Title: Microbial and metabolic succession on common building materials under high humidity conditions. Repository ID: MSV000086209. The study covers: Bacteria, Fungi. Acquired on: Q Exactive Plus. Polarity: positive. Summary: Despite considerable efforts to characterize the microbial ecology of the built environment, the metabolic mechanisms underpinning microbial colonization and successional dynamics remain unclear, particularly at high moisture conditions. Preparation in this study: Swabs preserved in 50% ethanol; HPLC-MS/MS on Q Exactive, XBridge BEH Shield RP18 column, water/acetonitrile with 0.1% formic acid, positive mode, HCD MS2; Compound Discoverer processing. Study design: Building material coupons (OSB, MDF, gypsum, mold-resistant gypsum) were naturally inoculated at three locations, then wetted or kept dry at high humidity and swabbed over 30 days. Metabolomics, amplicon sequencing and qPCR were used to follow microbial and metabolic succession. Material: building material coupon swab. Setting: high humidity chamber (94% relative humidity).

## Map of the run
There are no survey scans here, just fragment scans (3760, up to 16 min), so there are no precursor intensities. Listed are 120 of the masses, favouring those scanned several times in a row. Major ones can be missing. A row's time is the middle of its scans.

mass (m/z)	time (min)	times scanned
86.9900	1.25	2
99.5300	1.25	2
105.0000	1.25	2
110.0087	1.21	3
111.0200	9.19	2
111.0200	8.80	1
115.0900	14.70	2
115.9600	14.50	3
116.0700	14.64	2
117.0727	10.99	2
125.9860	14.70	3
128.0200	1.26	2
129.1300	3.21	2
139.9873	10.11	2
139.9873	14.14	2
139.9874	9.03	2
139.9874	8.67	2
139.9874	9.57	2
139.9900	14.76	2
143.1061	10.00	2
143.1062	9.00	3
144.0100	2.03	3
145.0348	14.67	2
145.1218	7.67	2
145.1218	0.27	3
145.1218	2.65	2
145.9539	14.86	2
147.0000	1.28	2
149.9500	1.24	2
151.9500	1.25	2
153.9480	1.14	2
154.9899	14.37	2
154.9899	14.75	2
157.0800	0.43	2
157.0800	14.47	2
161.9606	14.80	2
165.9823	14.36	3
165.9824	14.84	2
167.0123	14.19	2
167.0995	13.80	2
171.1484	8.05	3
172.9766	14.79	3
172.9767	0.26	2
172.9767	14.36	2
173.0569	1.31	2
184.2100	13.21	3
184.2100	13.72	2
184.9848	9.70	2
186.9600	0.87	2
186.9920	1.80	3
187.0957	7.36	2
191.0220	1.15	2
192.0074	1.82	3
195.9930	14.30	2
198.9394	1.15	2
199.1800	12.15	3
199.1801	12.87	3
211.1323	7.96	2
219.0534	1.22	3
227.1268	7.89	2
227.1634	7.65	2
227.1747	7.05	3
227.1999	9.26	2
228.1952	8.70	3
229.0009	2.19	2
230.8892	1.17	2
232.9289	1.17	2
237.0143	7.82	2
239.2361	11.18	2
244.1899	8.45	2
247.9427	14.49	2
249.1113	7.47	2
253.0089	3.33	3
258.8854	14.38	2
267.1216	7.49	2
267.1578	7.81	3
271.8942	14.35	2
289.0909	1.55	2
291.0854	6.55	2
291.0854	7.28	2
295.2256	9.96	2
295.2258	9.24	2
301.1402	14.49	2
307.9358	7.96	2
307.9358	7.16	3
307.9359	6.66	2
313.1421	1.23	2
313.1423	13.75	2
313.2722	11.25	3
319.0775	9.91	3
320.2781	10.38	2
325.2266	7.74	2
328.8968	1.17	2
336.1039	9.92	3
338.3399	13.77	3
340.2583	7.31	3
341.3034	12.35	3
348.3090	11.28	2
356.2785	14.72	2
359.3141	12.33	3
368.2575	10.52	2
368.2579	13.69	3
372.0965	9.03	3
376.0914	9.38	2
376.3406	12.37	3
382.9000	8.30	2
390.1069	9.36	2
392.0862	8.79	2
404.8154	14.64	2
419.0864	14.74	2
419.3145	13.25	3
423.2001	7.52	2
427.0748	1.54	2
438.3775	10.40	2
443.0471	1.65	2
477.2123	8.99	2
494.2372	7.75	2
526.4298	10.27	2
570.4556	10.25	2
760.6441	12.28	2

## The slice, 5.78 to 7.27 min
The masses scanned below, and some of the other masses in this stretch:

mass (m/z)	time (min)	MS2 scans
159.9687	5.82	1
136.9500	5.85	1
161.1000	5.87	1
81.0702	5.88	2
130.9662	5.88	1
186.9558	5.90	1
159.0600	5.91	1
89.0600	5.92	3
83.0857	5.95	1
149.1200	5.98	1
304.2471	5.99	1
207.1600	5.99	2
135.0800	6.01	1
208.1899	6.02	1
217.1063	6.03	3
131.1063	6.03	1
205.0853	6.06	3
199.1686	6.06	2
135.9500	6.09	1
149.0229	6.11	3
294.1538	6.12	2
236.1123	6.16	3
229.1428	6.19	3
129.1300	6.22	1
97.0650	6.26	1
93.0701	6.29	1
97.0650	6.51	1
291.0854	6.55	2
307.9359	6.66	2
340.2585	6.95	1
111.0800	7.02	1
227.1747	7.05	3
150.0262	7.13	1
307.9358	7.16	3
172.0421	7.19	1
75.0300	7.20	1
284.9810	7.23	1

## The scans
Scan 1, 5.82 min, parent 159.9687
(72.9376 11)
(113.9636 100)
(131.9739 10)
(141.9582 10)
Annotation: Likely inorganic or metal-containing ion.

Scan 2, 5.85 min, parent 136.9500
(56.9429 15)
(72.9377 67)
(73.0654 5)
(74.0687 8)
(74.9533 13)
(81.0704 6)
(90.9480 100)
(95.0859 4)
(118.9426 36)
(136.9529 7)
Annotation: Likely inorganic or metal-containing ion.

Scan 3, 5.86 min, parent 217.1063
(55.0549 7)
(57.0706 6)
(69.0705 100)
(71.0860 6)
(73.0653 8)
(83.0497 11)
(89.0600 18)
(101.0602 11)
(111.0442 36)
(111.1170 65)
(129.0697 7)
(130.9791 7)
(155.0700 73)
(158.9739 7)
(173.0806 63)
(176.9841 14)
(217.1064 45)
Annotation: C10H17O5+; most likely C10H16O5 as [M+H]+. No structure assigned.
Annotated peaks:
  55.0549 C4H7+
  57.0706 C4H9+
  69.0705 C5H9+
  71.0860 C5H11+
  73.0653 C4H9O+
  83.0497 C5H7O+
  89.0600 C4H9O2+
  101.0602 C5H9O2+
  111.0442 C6H7O2+
  111.1170 C8H15+
  155.0700 C8H11O3+ loss of C2H6O2
  173.0806 C8H13O4+ loss of C2H4O
  217.1064 C10H17O5+ (precursor)

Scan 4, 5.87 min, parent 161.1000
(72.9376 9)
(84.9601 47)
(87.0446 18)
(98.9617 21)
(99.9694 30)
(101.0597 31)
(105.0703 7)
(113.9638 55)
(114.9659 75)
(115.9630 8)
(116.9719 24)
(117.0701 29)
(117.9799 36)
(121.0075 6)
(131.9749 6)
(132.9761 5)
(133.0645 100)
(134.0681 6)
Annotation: No confident match or formula.

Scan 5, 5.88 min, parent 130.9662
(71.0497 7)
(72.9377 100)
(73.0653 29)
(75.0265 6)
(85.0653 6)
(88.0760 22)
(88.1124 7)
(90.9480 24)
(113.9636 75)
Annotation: Probably not a sample metabolite as such: iron adduct ion, FeC2H5NO2+.

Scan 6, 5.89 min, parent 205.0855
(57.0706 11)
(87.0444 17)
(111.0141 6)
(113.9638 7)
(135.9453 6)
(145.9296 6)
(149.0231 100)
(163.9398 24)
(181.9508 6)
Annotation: Composition C12H13O3+; not identified further. A better scan would help confirm this.
Chance of each structure for C12H14O4 [M+H-H2O]+:
  0.15 Monobutyl phthalate, CCCCOC(=O)c1ccccc1C(=O)O
  0.03 Diethyl phthalate, CCOC(=O)c1ccccc1C(=O)OCC
  0.82 not listed
Annotated peaks:
  57.0706 C4H9+
  87.0444 C4H7O2+
  149.0231 C8H5O3+ loss of C4H8

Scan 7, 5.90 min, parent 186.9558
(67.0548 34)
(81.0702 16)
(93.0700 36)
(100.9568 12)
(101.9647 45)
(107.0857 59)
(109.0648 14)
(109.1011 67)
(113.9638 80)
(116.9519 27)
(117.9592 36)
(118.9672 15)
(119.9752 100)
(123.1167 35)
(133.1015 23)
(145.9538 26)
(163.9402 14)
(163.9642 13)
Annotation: Likely inorganic or metal-containing ion.

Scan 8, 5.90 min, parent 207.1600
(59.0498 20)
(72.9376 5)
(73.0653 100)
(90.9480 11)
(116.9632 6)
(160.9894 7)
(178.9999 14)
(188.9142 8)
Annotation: C10H23O4+; most likely C10H22O4 as [M+H]+. No structure assigned. A better scan would help confirm this.
Chance of each structure for C10H22O4 [M+H]+:
  0.30 COCC(C)OCC(C)OCC(C)O
  0.06 2-[2-(2-methoxypropoxy)propoxy]propan-1-ol, COC(C)COC(C)COC(C)CO
  0.03 1-[2-(2-methoxypropoxy)propoxy]propan-2-ol, COC(C)COC(C)COCC(C)O
  0.61 not listed
Annotated peaks:
  59.0498 C3H7O+
  73.0653 C4H9O+

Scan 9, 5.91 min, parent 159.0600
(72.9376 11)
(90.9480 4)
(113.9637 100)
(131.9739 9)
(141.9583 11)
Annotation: Likely inorganic or metal-containing ion.

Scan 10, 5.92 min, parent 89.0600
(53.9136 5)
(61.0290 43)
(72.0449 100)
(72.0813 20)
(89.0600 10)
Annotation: Composition C4H9O2+; not identified further. A better scan would help confirm this. Much of the strong signal is not assigned to this ion.

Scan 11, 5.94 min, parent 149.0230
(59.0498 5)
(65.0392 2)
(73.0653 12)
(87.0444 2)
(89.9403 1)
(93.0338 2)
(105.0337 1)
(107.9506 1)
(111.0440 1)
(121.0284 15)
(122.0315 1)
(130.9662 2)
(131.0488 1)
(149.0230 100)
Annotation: Composition C8H5O3+; not identified further.

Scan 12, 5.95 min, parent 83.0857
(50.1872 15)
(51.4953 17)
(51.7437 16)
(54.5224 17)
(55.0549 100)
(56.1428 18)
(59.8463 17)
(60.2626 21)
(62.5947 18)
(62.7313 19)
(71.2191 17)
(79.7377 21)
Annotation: Composition C6H11+; not identified further. A better scan would help confirm this.

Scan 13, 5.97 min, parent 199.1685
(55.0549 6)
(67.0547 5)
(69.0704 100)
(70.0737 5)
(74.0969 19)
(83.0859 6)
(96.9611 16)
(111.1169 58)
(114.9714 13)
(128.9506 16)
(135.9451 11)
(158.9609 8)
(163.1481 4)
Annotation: C12H23O2+; most likely C12H22O2 as [M+H]+. No structure assigned.
Annotated peaks:
  55.0549 C4H7+
  67.0547 C5H7+
  69.0704 C5H9+
  83.0859 C6H11+
  111.1169 C8H15+ loss of C4H8O2
  163.1481 C12H19+ loss of 2 H2O

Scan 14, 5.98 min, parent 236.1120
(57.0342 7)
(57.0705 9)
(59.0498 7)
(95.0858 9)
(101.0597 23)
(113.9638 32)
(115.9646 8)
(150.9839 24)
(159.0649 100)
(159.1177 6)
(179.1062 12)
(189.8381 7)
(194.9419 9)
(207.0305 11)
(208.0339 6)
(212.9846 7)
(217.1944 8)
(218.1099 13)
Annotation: [M+NH4]+ of C9H14O6; best candidate, uncertain: triacetin, CC(=O)OCC(COC(C)=O)OC(C)=O.
Chance of each structure for C9H14O6 [M+NH4]+:
  0.56 triacetin, CC(=O)OCC(COC(C)=O)OC(C)=O
  0.08 1,1-diacetyloxypropan-2-yl acetate, CC(=O)OC(C)C(OC(C)=O)OC(C)=O
  0.36 not listed
Annotated peaks:
  57.0342 C3H5O+
  57.0705 C4H9+
  59.0498 C3H7O+
  95.0858 C7H11+
  101.0597 C5H9O2+
  159.0649 C7H11O4+ loss of C2H7NO2

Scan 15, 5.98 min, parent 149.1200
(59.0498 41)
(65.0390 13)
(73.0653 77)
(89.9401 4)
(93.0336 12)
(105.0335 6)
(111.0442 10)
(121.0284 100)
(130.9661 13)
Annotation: No confident match or formula.

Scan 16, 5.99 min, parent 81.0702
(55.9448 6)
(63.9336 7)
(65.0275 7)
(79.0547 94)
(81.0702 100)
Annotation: Composition C6H9+; not identified further. A better scan would help confirm this.

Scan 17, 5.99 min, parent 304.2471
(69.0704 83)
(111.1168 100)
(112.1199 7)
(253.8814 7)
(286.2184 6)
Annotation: [M+NH4]+ of C16H30O4, probably 2,2,4-Trimethyl-1,3-pentadienol diisobutyrate, CC(C)C(=O)OCC(C)(C)C(OC(=O)C(C)C)C(C)C. Likely class: Carboxylic acids and derivatives.
Chance of each structure for C16H30O4 [M+NH4]+:
  0.87 2,2,4-Trimethyl-1,3-pentadienol diisobutyrate, CC(C)C(=O)OCC(C)(C)C(OC(=O)C(C)C)C(C)C
  0.13 not listed
Annotated peaks:
  69.0704 C5H9+
  111.1168 C8H15+

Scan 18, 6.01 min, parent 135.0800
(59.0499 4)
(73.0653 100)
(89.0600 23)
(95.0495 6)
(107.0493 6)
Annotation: Composition C9H11O+; not identified further.

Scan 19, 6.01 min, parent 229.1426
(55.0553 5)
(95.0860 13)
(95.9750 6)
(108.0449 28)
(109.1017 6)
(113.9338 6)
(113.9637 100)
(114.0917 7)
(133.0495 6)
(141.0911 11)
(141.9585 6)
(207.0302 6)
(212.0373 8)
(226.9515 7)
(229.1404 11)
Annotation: Ion formula probably C12H21O4+. Another ion of the same compound would help confirm this. Much of the strong signal is not assigned to this ion.

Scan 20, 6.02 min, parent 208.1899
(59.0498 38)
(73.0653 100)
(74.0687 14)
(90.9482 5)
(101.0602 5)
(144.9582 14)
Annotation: C10H26NO3+; most likely C10H22O3 as [M+NH4]+. No structure assigned. A better scan would help confirm this.
Annotated peaks:
  59.0498 C3H7O+
  73.0653 C4H9O+
  101.0602 C5H9O2+

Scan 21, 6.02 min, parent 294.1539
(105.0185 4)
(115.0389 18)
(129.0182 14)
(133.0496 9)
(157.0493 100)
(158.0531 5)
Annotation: [M+NH4]+ of C12H20O7, probably Triethyl citrate, CCOC(=O)CC(O)(CC(=O)OCC)C(=O)OCC.
Chance of each structure for C12H20O7 [M+NH4]+:
  0.88 Triethyl citrate, CCOC(=O)CC(O)(CC(=O)OCC)C(=O)OCC
  0.12 not listed
Annotated peaks:
  105.0185 C3H5O4+
  115.0389 C5H7O3+
  129.0182 C5H5O4+
  133.0496 C5H9O4+
  157.0493 C7H9O4+

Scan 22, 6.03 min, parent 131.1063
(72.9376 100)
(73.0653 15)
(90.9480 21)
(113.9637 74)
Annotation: C7H15O2+; most likely C7H14O2 as [M+H]+. No structure assigned. Much of the strong signal is not assigned to this ion.

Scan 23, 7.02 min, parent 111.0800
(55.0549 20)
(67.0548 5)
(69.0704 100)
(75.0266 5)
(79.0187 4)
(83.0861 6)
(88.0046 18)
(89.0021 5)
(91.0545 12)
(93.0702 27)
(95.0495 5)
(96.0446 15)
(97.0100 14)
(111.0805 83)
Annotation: C7H11O+; most likely C7H10O as [M+H]+. No structure assigned.
Chance of each structure for C7H10O [M+H]+:
  0.12 hepta-3,5-dien-2-one, CC=CC=CC(C)=O
  0.06 4-methylhexa-3,5-dien-2-one, C=CC(C)=CC(C)=O
  0.82 not listed
Annotated peaks:
  55.0549 C4H7+ loss of C3H4O
  67.0548 C5H7+ loss of C2H4O
  69.0704 C5H9+ loss of C2H2O
  83.0861 C6H11+ loss of CO
  93.0702 C7H9+ loss of H2O
  95.0495 C6H7O+ loss of CH4
  111.0805 C7H11O+ (precursor)

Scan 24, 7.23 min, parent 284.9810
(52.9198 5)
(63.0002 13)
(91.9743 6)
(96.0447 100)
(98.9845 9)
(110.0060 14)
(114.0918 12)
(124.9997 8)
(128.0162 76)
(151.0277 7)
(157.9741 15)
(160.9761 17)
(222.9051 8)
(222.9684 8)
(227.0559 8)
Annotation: Unassigned.

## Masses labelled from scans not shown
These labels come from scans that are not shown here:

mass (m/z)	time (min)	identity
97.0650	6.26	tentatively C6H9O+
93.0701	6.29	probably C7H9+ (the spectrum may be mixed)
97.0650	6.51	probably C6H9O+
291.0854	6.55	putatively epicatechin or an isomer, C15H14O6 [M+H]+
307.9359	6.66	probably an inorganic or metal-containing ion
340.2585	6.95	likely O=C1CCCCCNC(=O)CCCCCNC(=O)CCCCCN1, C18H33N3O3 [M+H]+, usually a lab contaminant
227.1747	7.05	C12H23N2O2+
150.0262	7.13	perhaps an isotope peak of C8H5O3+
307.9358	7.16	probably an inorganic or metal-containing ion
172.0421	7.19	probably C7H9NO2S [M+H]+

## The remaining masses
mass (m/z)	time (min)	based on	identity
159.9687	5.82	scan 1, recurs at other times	probably an inorganic or metal-containing ion (perhaps background, or a peak's tail)
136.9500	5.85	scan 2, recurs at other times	probably an inorganic or metal-containing ion (perhaps background, or a peak's tail)
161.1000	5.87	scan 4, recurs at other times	unlabelled (perhaps background, or a peak's tail)
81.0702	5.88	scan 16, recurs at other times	probably C6H9+ (perhaps background, or a peak's tail)
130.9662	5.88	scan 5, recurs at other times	probably an iron adduct ion (perhaps background, or a peak's tail)
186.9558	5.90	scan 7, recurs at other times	probably an inorganic or metal-containing ion (perhaps background, or a peak's tail)
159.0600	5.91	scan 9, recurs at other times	probably an inorganic or metal-containing ion (perhaps background, or a peak's tail)
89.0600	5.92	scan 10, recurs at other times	probably C4H9O2+ (the spectrum may be mixed) (perhaps background, or a peak's tail)
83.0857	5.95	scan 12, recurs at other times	probably C6H11+ (perhaps background, or a peak's tail)
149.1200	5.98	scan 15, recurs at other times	unlabelled (perhaps background, or a peak's tail)
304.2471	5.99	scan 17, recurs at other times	likely 2,2,4-Trimethyl-1,3-pentadienol diisobutyrate, C16H30O4 [M+NH4]+, usually a lab contaminant (perhaps background, or a peak's tail)
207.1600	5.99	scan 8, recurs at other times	probably C10H22O4 [M+H]+ (perhaps background, or a peak's tail)
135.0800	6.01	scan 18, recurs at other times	probably C9H11O+ (perhaps background, or a peak's tail)
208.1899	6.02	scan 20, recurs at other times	probably C10H22O3 [M+NH4]+ (perhaps background, or a peak's tail)
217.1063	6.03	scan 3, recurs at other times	probably C10H16O5 [M+H]+ (perhaps background, or a peak's tail)
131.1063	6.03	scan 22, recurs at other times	probably C7H14O2 [M+H]+ (the spectrum may be mixed) (perhaps background, or a peak's tail)
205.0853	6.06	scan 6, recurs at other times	probably C12H13O3+ (perhaps background, or a peak's tail)
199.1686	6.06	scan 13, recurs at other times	probably C12H22O2 [M+H]+ (perhaps background, or a peak's tail)
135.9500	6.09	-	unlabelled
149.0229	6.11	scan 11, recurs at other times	probably C8H5O3+ (perhaps background, or a peak's tail)
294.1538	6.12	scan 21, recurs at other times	likely Triethyl citrate, C12H20O7 [M+NH4]+, usually a lab contaminant (perhaps background, or a peak's tail)
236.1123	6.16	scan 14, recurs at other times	tentatively triacetin, C9H14O6 [M+NH4]+ (perhaps background, or a peak's tail)
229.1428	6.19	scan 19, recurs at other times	tentatively C12H21O4+ (the spectrum may be mixed) (perhaps background, or a peak's tail)
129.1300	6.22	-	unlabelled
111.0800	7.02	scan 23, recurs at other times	probably C7H10O [M+H]+ (perhaps background, or a peak's tail)
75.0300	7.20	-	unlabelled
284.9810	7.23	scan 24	unlabelled